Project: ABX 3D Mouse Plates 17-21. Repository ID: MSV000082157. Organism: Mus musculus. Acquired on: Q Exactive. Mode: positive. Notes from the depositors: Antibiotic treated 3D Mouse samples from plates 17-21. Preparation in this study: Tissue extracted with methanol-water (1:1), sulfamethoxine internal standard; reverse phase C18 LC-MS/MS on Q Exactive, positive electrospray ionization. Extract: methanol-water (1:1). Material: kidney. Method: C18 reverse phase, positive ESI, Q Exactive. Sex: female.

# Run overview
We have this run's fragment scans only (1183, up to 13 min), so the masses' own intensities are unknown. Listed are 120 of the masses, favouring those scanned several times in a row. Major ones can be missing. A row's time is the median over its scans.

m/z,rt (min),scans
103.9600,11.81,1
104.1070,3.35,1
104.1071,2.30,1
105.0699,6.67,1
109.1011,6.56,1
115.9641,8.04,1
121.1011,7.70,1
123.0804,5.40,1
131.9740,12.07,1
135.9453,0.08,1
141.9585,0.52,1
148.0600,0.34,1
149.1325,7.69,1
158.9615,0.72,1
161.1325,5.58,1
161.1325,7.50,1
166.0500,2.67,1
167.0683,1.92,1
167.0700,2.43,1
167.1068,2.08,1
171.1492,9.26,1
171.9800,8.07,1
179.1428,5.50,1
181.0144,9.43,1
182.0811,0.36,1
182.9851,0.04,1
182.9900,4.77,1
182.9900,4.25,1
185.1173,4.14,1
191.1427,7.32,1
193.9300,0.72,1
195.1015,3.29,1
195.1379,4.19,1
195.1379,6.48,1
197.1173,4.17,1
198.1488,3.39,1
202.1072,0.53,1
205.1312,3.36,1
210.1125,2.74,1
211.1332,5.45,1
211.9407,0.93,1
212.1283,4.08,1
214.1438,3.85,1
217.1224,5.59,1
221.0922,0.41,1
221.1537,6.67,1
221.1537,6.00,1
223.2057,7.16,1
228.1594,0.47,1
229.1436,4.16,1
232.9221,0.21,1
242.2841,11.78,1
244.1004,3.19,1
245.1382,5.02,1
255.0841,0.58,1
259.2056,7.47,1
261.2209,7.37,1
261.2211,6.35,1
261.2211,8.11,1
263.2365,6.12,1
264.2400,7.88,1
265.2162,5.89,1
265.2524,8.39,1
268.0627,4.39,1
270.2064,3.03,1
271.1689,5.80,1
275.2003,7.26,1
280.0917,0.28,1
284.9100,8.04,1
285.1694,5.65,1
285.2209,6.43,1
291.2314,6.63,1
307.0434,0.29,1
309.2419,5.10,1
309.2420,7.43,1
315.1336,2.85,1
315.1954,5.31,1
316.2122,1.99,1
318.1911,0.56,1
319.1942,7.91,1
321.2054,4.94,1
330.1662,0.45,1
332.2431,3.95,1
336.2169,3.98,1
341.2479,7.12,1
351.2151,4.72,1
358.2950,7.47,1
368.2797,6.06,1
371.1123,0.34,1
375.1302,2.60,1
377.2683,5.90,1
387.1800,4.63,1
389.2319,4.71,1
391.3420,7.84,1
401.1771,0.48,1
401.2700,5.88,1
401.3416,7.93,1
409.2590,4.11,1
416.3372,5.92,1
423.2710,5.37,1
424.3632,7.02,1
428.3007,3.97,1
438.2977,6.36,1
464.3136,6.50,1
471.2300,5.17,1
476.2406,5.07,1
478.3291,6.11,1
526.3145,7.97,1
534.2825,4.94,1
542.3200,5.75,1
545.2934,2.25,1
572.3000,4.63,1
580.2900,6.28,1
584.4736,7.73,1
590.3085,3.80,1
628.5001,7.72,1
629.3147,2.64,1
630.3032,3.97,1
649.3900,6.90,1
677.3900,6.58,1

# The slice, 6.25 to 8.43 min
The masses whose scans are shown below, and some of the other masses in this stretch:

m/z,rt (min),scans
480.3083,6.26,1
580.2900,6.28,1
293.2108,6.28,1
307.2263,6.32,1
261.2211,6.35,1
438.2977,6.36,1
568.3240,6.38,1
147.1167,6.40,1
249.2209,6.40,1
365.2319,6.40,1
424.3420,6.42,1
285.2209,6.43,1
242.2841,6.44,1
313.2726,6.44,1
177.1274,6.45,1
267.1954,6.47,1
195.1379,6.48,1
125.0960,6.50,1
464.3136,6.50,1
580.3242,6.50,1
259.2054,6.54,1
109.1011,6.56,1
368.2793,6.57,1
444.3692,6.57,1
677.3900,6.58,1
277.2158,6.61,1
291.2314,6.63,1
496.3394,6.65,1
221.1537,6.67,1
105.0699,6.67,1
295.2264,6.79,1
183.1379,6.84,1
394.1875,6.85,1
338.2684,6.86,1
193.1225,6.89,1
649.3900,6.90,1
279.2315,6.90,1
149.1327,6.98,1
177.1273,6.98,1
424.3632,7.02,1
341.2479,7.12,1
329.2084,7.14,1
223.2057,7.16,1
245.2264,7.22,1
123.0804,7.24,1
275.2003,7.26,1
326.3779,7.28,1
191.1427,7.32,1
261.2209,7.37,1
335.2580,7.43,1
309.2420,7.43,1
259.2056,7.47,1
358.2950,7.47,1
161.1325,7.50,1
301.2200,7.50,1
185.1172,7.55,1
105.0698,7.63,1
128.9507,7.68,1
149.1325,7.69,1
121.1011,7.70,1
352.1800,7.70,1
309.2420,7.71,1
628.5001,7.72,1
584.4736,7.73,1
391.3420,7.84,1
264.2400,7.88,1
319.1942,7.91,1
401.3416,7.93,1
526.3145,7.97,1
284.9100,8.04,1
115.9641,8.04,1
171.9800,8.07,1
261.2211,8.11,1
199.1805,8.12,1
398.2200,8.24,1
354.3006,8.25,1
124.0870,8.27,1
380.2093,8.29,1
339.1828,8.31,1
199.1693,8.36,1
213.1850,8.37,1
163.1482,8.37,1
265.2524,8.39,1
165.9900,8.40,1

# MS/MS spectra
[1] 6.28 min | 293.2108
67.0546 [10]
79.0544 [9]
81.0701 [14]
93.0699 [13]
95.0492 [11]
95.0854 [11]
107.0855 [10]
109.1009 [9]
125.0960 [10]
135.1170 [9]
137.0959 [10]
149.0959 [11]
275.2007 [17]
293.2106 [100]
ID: The ion is C18H29O3+. Estimated probability 1.00. Likely class: Fatty Acyls.
Annotated peaks: 67.0546 = C5H7+; 79.0544 = C6H7+; 81.0701 = C6H9+; 93.0699 = C7H9+; 95.0492 = C6H7O+ (C12H22O2 lost); 95.0854 = C7H11+ (C11H18O3 lost); 107.0855 = C8H11+ (C10H18O3 lost); 109.1009 = C8H13+ (C10H16O3 lost); 125.0960 = C8H13O+ (C10H16O2 lost); 135.1170 = C10H15+ (C8H14O3 lost); 137.0959 = C9H13O+ (C9H16O2 lost); 149.0959 = C10H13O+ (C8H16O2 lost); 275.2007 = C18H27O2+ (H2O lost); 293.2106 = C18H29O3+ precursor

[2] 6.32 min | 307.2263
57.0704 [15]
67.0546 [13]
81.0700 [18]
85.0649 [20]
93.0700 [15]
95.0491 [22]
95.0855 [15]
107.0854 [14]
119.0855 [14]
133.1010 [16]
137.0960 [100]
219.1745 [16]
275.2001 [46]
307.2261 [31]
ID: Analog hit: FA 18:4 ethyl ester | [M+H]+ | delta +1.9793 | +O -CH2. 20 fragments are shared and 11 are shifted. Formula C19H30O3, [M+H]+. The scaffold is a hypothesis.
Annotated peaks: 57.0704 = C4H9+; 67.0546 = C5H7+; 81.0700 = C6H9+; 85.0649 = C5H9O+; 93.0700 = C7H9+; 95.0491 = C6H7O+; 95.0855 = C7H11+; 107.0854 = C8H11+; 119.0855 = C9H11+ (C10H20O3 lost); 133.1010 = C10H13+ (C9H18O3 lost); 137.0960 = C9H13O+ (C10H18O2 lost); 219.1745 = C15H23O+ (C4H8O2 lost); 307.2261 = C19H31O3+ precursor

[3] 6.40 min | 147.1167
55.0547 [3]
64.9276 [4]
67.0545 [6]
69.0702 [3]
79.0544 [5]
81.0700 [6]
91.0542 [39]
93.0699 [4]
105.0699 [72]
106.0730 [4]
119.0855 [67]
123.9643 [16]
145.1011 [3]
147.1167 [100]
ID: The ion is C11H15+. Estimated probability 1.00.
Annotated peaks: 55.0547 = C4H7+ (C7H8 lost); 67.0545 = C5H7+ (C6H8 lost); 69.0702 = C5H9+ (C6H6 lost); 79.0544 = C6H7+ (C5H8 lost); 81.0700 = C6H9+ (C5H6 lost); 91.0542 = C7H7+ (C4H8 lost); 93.0699 = C7H9+ (C4H6 lost); 105.0699 = C8H9+ (C3H6 lost); 119.0855 = C9H11+ (C2H4 lost); 147.1167 = C11H15+ precursor

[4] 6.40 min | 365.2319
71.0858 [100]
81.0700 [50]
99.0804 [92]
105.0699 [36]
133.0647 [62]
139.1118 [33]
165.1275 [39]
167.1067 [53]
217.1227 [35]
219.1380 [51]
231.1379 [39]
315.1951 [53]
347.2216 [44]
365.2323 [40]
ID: The ion is C21H33O5+. Estimated probability 0.99.
Annotated peaks: 71.0858 = C5H11+; 81.0700 = C6H9+; 99.0804 = C6H11O+; 105.0699 = C8H9+; 133.0647 = C9H9O+; 139.1118 = C9H15O+; 165.1275 = C11H17O+; 167.1067 = C10H15O2+ (C11H18O3 lost); 217.1227 = C14H17O2+ (C7H16O3 lost); 219.1380 = C14H19O2+ (C7H14O3 lost); 231.1379 = C15H19O2+ (C6H14O3 lost); 315.1951 = C20H27O3+; 347.2216 = C21H31O4+ (H2O lost); 365.2323 = C21H33O5+ precursor

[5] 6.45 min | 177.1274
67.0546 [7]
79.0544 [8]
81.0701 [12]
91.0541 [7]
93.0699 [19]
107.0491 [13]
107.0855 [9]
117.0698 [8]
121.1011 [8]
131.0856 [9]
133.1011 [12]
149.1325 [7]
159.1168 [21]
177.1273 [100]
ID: The ion is C12H17O+. Estimated probability 1.00.
Annotated peaks: 67.0546 = C5H7+ (C7H10O lost); 79.0544 = C6H7+ (C6H10O lost); 81.0701 = C6H9+ (C6H8O lost); 91.0541 = C7H7+ (C5H10O lost); 93.0699 = C7H9+ (C5H8O lost); 107.0491 = C7H7O+ (C5H10 lost); 107.0855 = C8H11+ (C4H6O lost); 117.0698 = C9H9+ (C3H8O lost); 121.1011 = C9H13+ (C3H4O lost); 131.0856 = C10H11+ (C2H6O lost); 133.1011 = C10H13+ (C2H4O lost); 149.1325 = C11H17+ (CO lost); 159.1168 = C12H15+ (H2O lost); 177.1273 = C12H17O+ precursor

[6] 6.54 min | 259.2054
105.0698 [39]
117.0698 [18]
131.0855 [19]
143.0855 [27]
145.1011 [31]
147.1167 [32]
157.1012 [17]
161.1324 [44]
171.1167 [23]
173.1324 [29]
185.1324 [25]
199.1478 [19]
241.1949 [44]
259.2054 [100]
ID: The ion is C18H27O+. Estimated probability 1.00. Likely class: Fatty Acyls.
Annotated peaks: 105.0698 = C8H9+ (C10H18O lost); 117.0698 = C9H9+ (C9H18O lost); 131.0855 = C10H11+ (C8H16O lost); 143.0855 = C11H11+ (C7H16O lost); 145.1011 = C11H13+ (C7H14O lost); 147.1167 = C11H15+ (C7H12O lost); 157.1012 = C12H13+ (C6H14O lost); 161.1324 = C12H17+ (C6H10O lost); 171.1167 = C13H15+ (C5H12O lost); 173.1324 = C13H17+ (C5H10O lost); 185.1324 = C14H17+ (C4H10O lost); 199.1478 = C15H19+ (C3H8O lost); 241.1949 = C18H25+ (H2O lost); 259.2054 = C18H27O+ precursor

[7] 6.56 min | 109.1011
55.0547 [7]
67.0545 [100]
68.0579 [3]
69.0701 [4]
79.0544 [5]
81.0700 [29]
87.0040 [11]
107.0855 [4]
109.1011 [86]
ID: The ion is C8H13+. Estimated probability 1.00.
Annotated peaks: 55.0547 = C4H7+ (C4H6 lost); 67.0545 = C5H7+ (C3H6 lost); 69.0701 = C5H9+ (C3H4 lost); 79.0544 = C6H7+ (C2H6 lost); 81.0700 = C6H9+ (C2H4 lost); 109.1011 = C8H13+ precursor

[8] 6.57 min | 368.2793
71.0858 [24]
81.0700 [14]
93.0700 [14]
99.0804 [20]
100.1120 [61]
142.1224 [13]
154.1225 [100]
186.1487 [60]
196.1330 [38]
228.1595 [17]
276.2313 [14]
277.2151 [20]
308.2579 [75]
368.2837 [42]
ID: The ion is C21H38NO4+. Estimated probability 0.98.
Annotated peaks: 71.0858 = C5H11+; 81.0700 = C6H9+; 93.0700 = C7H9+; 99.0804 = C6H11O+; 100.1120 = C6H14N+; 142.1224 = C8H16NO+; 154.1225 = C9H16NO+; 186.1487 = C10H20NO2+ (C11H18O2 lost); 196.1330 = C11H18NO2+ (C10H20O2 lost); 228.1595 = C12H22NO3+ (C9H16O lost); 276.2313 = C18H30NO+ (C3H8O3 lost); 277.2151 = C18H29O2+ (C3H9NO2 lost); 308.2579 = C19H34NO2+ (C2H4O2 lost); 368.2837 = C21H38NO4+ precursor

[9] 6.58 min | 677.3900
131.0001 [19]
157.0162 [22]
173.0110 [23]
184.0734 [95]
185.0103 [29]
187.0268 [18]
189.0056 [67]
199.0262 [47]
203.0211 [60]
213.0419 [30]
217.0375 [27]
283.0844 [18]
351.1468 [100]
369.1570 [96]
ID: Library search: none. No confident formula.

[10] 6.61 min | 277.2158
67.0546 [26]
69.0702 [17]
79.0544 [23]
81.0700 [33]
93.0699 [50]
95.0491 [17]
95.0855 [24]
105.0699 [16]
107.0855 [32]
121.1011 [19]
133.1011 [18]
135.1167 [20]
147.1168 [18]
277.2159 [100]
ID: The ion is C18H29O2+. Estimated probability 1.00.
Annotated peaks: 67.0546 = C5H7+; 69.0702 = C5H9+; 79.0544 = C6H7+ (C12H22O2 lost); 81.0700 = C6H9+ (C12H20O2 lost); 93.0699 = C7H9+ (C11H20O2 lost); 95.0491 = C6H7O+ (C12H22O lost); 95.0855 = C7H11+ (C11H18O2 lost); 105.0699 = C8H9+ (C10H20O2 lost); 107.0855 = C8H11+ (C10H18O2 lost); 121.1011 = C9H13+ (C9H16O2 lost); 133.1011 = C10H13+ (C8H16O2 lost); 135.1167 = C10H15+ (C8H14O2 lost); 147.1168 = C11H15+ (C7H14O2 lost); 277.2159 = C18H29O2+ precursor

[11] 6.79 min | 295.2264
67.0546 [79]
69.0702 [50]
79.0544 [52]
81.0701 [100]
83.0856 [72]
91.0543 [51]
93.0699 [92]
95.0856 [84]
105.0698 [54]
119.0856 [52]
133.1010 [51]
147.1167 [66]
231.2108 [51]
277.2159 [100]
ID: Ion C18H31O3+, likely [M+H]+ of C18H30O3; structure open. Estimated probability 0.81. Likely class: Fatty Acyls.
Annotated peaks: 67.0546 = C5H7+; 69.0702 = C5H9+; 79.0544 = C6H7+; 81.0701 = C6H9+; 83.0856 = C6H11+; 91.0543 = C7H7+; 93.0699 = C7H9+; 95.0856 = C7H11+; 105.0698 = C8H9+ (C10H22O3 lost); 119.0856 = C9H11+ (C9H20O3 lost); 133.1010 = C10H13+ (C8H18O3 lost); 147.1167 = C11H15+ (C7H16O3 lost); 231.2108 = C17H27+ (CH2O2 + H2O lost); 277.2159 = C18H29O2+ (H2O lost)

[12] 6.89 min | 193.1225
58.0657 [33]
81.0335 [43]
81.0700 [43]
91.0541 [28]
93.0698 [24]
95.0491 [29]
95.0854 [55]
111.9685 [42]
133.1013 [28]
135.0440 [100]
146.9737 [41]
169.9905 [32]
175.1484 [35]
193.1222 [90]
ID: The ion is C12H17O2+. Estimated probability 0.99.
Structure candidates for C12H16O2 [M+H]+, most likely first: 0.35 Benzyl isovalerate, CC(C)CC(=O)OCc1ccccc1; 0.10 2-ethyl-6-methyl-4-oxatricyclo[5.2.1.02,6]dec-8-en-3-one, CCC12C(=O)OCC1(C)C1C=CC2C1; 0.09 3-tricyclo[5.2.1.02,6]dec-4-enyl acetate, CC(=O)OC1C=CC2C3CCC(C3)C12; 0.06 CC(=O)OC1CC2CC1C1CC=CC21; 0.40 something else
Annotated peaks: 81.0335 = C5H5O+ (C7H12O lost); 81.0700 = C6H9+ (C6H8O2 lost); 91.0541 = C7H7+ (C5H10O2 lost); 93.0698 = C7H9+ (C5H8O2 lost); 95.0491 = C6H7O+ (C6H10O lost); 95.0854 = C7H11+ (C5H6O2 lost); 133.1013 = C10H13+ (C2H4O2 lost); 135.0440 = C8H7O2+ (C4H10 lost); 193.1222 = C12H17O2+ precursor

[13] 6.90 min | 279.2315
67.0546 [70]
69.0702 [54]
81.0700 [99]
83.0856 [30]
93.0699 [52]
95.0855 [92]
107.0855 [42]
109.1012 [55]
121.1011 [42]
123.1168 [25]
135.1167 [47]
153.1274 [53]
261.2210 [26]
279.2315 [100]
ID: The ion is C18H31O2+. Estimated probability 1.00. Likely class: Fatty Acyls.
Annotated peaks: 67.0546 = C5H7+; 69.0702 = C5H9+; 81.0700 = C6H9+ (C12H22O2 lost); 83.0856 = C6H11+ (C12H20O2 lost); 93.0699 = C7H9+ (C11H22O2 lost); 95.0855 = C7H11+ (C11H20O2 lost); 107.0855 = C8H11+ (C10H20O2 lost); 109.1012 = C8H13+ (C10H18O2 lost); 121.1011 = C9H13+ (C9H18O2 lost); 123.1168 = C9H15+ (C9H16O2 lost); 135.1167 = C10H15+ (C8H16O2 lost); 153.1274 = C10H17O+ (C8H14O lost); 261.2210 = C18H29O+ (H2O lost); 279.2315 = C18H31O2+ precursor

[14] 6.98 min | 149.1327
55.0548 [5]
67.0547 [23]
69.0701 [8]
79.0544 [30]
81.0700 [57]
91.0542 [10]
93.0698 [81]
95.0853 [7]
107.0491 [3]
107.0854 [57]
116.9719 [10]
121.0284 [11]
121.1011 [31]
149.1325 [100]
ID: The ion is C11H17+. Estimated probability 1.00.
Annotated peaks: 55.0548 = C4H7+ (C7H10 lost); 67.0547 = C5H7+ (C6H10 lost); 69.0701 = C5H9+ (C6H8 lost); 79.0544 = C6H7+ (C5H10 lost); 81.0700 = C6H9+ (C5H8 lost); 91.0542 = C7H7+ (C4H10 lost); 93.0698 = C7H9+ (C4H8 lost); 95.0853 = C7H11+ (C4H6 lost); 107.0854 = C8H11+ (C3H6 lost); 121.1011 = C9H13+ (C2H4 lost); 149.1325 = C11H17+ precursor

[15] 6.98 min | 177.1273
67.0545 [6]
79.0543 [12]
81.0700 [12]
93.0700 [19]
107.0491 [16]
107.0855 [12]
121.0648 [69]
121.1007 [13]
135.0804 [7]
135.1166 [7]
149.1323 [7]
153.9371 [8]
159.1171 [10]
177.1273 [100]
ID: The ion is C12H17O+. Estimated probability 1.00.
Annotated peaks: 67.0545 = C5H7+ (C7H10O lost); 79.0543 = C6H7+ (C6H10O lost); 81.0700 = C6H9+ (C6H8O lost); 93.0700 = C7H9+ (C5H8O lost); 107.0491 = C7H7O+ (C5H10 lost); 107.0855 = C8H11+ (C4H6O lost); 121.0648 = C8H9O+ (C4H8 lost); 121.1007 = C9H13+ (C3H4O lost); 135.0804 = C9H11O+ (C3H6 lost); 135.1166 = C10H15+ (C2H2O lost); 149.1323 = C11H17+ (CO lost); 159.1171 = C12H15+ (H2O lost); 177.1273 = C12H17O+ precursor

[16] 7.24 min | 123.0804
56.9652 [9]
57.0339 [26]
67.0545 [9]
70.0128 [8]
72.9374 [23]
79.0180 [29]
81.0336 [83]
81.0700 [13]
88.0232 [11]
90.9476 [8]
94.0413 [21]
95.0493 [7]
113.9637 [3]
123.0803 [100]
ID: The ion is C8H11O+. Possibly formed in the source. Estimated probability 0.99.
Annotated peaks: 57.0339 = C3H5O+ (C5H6 lost); 67.0545 = C5H7+ (C3H4O lost); 79.0180 = C5H3O+ (C3H8 lost); 81.0336 = C5H5O+ (C3H6 lost); 81.0700 = C6H9+ (C2H2O lost); 94.0413 = C6H6O+•; 95.0493 = C6H7O+ (C2H4 lost); 123.0803 = C8H11O+ precursor

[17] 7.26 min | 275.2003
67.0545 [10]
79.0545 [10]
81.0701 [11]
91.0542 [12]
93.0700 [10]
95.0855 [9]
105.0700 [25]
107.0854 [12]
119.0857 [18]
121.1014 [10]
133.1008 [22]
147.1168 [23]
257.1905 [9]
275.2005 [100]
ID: The ion is C18H27O2+. Estimated probability 1.00. Likely class: Fatty Acyls.
Annotated peaks: 67.0545 = C5H7+; 79.0545 = C6H7+ (C12H20O2 lost); 81.0701 = C6H9+ (C12H18O2 lost); 91.0542 = C7H7+ (C11H20O2 lost); 93.0700 = C7H9+ (C11H18O2 lost); 95.0855 = C7H11+ (C11H16O2 lost); 105.0700 = C8H9+ (C10H18O2 lost); 107.0854 = C8H11+ (C10H16O2 lost); 119.0857 = C9H11+ (C9H16O2 lost); 121.1014 = C9H13+ (C9H14O2 lost); 133.1008 = C10H13+ (C8H14O2 lost); 147.1168 = C11H15+ (C7H12O2 lost); 257.1905 = C18H25O+ (H2O lost); 275.2005 = C18H27O2+ precursor

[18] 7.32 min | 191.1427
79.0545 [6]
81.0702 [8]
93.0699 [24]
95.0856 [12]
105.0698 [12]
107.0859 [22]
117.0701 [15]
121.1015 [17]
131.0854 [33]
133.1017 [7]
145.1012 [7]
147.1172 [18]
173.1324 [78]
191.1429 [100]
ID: The ion is C13H19O+. Estimated probability 1.00.
Annotated peaks: 79.0545 = C6H7+ (C7H12O lost); 81.0702 = C6H9+ (C7H10O lost); 93.0699 = C7H9+ (C6H10O lost); 95.0856 = C7H11+ (C6H8O lost); 105.0698 = C8H9+ (C5H10O lost); 107.0859 = C8H11+ (C5H8O lost); 117.0701 = C9H9+ (C4H10O lost); 121.1015 = C9H13+ (C4H6O lost); 131.0854 = C10H11+ (C3H8O lost); 133.1017 = C10H13+ (C3H6O lost); 145.1012 = C11H13+ (C2H6O lost); 147.1172 = C11H15+ (C2H4O lost); 173.1324 = C13H17+ (H2O lost); 191.1429 = C13H19O+ precursor

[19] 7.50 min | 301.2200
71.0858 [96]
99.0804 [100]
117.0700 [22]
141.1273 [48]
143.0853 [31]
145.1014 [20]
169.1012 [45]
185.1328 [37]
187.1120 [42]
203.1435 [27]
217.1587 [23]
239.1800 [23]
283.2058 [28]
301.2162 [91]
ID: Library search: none. No confident formula. Low-mass fragments fit 141.1273 C9H17O+, 99.0804 C6H11O+, 71.0858 C5H11+.

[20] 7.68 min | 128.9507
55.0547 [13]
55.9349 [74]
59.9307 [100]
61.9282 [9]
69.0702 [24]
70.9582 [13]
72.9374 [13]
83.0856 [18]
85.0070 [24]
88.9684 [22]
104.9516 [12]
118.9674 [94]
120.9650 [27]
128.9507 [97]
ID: Likely inorganic or metal-containing ion. Estimated probability 0.80.

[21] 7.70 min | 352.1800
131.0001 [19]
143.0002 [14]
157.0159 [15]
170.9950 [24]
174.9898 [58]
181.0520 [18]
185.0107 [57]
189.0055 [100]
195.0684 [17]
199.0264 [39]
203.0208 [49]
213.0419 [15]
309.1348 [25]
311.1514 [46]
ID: Likely metal adduct ion. Estimated probability 0.76.

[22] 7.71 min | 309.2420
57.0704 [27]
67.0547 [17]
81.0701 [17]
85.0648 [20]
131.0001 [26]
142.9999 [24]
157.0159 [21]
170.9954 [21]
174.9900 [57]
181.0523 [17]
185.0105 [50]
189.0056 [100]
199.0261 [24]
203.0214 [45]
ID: The ion is C19H33O3+. This scan alone may not settle the call. Much of the strong signal is not assigned to this ion.

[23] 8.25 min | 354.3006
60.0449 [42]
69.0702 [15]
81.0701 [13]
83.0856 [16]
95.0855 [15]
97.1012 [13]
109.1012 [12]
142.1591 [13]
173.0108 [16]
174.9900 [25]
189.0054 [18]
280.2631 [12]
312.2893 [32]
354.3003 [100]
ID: The ion is C21H40NO3+. This scan alone may not settle the call. Estimated probability 0.90.
Structure candidates, most likely first: 0.14 methyl 10-acetamido-9-hydroxyoctadecanoate, CCCCCCCCC(NC(C)=O)C(O)CCCCCCCC(=O)OC as [M+H-H2O]+; 0.06 CCCCCCCCC1N=C(C)OC1CCCCCCCC(=O)OC as [M+H]+; 0.06 methyl 8-[(2S,3R)-1-acetyl-3-octylaziridin-2-yl]octanoate, CCCCCCCCC1C(CCCCCCCC(=O)OC)N1C(C)=O as [M+H]+; 0.05 CCCCCCCCC1OC(C)=NC1CCCCCCCC(=O)OC as [M+H]+; 0.69 something else
Annotated peaks: 60.0449 = C2H6NO+; 69.0702 = C5H9+; 81.0701 = C6H9+; 83.0856 = C6H11+; 95.0855 = C7H11+; 97.1012 = C7H13+; 109.1012 = C8H13+; 142.1591 = C9H20N+; 280.2631 = C18H34NO+ (C3H6O2 lost); 312.2893 = C19H38NO2+ (C2H2O lost); 354.3003 = C21H40NO3+ precursor

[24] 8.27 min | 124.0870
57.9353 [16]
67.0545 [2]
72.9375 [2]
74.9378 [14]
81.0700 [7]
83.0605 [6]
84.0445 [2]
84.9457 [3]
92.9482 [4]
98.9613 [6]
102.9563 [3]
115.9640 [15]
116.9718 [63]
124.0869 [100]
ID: Likely inorganic or metal-containing ion. Estimated probability 0.80.

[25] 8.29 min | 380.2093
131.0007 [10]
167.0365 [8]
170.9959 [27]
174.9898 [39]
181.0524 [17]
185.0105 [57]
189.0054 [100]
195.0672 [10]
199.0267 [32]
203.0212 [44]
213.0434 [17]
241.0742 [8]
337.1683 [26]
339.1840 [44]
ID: Likely metal adduct ion. Estimated probability 0.87.

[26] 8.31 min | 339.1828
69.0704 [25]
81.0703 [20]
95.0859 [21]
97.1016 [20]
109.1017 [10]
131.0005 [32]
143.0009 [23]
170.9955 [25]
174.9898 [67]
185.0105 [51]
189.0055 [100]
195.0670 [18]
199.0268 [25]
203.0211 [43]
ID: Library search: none. No confident formula. Low-mass fragments fit 109.1017 C8H13+, 97.1016 C7H13+, 95.0859 C7H11+, 81.0703 C6H9+, 69.0704 C5H9+.

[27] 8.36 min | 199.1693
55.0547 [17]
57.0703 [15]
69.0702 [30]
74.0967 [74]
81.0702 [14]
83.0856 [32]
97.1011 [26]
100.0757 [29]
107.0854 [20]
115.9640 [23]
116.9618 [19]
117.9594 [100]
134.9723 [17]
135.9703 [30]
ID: Ion C12H23O2+, likely [M+H]+ of C12H22O2; structure open. Much of the strong signal is not assigned to this ion.

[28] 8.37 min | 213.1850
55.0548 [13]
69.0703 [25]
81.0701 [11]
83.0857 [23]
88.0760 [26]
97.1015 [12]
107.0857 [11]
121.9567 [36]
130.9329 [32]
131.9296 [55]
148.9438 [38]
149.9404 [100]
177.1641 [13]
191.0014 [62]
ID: Best ion formula, uncertain: C13H25O2+. Much of the strong signal is not assigned to this ion.

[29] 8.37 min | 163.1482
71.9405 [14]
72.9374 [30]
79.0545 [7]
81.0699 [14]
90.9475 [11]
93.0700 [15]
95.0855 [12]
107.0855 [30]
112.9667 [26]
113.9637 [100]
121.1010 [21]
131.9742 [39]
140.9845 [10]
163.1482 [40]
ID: The ion is C12H19+. This scan alone may not settle the call. Much of the strong signal is not assigned to this ion.

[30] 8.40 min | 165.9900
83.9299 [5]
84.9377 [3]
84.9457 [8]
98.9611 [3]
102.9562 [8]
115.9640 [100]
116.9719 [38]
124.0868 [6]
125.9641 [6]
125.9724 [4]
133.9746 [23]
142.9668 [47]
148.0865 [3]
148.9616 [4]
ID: Likely inorganic or metal-containing ion. Estimated probability 0.80.

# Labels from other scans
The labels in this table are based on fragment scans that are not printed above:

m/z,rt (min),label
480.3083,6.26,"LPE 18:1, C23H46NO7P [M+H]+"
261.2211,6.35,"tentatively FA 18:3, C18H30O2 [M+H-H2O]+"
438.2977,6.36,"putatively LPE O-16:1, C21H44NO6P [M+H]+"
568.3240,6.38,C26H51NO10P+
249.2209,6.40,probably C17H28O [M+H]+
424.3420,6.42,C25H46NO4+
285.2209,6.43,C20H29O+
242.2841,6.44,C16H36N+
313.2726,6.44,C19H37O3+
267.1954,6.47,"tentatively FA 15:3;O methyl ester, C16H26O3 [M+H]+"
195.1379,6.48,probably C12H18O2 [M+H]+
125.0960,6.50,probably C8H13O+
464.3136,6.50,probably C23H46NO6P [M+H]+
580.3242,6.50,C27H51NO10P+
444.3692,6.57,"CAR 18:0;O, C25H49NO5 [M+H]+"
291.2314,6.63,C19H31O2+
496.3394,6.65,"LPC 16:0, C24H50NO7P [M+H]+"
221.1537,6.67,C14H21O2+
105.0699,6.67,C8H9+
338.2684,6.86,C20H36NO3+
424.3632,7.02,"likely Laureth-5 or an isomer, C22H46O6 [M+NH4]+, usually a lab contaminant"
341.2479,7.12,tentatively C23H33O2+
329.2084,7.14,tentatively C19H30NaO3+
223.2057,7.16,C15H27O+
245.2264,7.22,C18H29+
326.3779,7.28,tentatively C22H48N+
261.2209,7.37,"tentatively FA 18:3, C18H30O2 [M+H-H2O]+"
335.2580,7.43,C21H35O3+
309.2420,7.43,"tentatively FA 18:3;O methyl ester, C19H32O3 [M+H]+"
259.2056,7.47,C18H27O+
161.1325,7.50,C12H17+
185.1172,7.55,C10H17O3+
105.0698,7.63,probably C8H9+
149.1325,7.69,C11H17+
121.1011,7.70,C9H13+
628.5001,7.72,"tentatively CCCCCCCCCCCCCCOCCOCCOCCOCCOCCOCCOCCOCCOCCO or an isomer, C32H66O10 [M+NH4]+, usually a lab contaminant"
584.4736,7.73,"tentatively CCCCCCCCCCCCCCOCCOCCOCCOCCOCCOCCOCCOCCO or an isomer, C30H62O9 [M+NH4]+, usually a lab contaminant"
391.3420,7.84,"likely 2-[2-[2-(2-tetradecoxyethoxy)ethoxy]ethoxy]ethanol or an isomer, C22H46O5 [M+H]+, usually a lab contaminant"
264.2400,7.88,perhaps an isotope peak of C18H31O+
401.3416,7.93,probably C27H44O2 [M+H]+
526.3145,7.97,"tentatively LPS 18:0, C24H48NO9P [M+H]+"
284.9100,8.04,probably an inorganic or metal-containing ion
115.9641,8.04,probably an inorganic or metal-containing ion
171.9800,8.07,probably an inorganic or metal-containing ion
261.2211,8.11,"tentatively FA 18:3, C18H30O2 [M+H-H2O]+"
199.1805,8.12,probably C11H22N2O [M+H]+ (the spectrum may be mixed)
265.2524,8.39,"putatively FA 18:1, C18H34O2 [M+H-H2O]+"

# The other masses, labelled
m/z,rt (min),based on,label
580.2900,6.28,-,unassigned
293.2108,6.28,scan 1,C18H29O3+
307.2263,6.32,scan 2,probably C19H30O3 [M+H]+
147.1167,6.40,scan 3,C11H15+
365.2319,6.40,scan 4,C21H33O5+
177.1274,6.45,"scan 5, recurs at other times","C12H17O+ (perhaps background, or a peak's tail)"
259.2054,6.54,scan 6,C18H27O+
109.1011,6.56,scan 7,C8H13+
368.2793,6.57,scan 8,C21H38NO4+
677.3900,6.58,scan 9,unassigned
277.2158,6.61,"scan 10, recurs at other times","C18H29O2+ (perhaps background, or a peak's tail)"
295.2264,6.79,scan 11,probably C18H30O3 [M+H]+
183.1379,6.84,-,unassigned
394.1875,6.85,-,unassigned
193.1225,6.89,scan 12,C12H17O2+
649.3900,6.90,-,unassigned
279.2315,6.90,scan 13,C18H31O2+
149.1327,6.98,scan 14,C11H17+
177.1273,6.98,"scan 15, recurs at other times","C12H17O+ (perhaps background, or a peak's tail)"
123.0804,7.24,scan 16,C8H11O+
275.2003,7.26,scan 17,C18H27O2+
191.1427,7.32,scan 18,C13H19O+
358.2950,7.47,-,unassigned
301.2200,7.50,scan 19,unassigned
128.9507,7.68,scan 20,probably an inorganic or metal-containing ion
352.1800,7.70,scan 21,probably a metal adduct ion
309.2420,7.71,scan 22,probably C19H33O3+ (the spectrum may be mixed)
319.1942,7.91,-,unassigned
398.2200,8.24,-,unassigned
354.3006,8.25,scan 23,probably C21H40NO3+
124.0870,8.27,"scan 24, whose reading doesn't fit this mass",unassigned
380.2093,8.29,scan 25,probably a metal adduct ion
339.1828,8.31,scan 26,unassigned
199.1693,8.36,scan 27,probably C12H22O2 [M+H]+ (the spectrum may be mixed)
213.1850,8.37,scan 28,tentatively C13H25O2+ (the spectrum may be mixed)
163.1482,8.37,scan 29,probably C12H19+ (the spectrum may be mixed)
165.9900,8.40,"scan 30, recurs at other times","probably an inorganic or metal-containing ion (perhaps background, or a peak's tail)"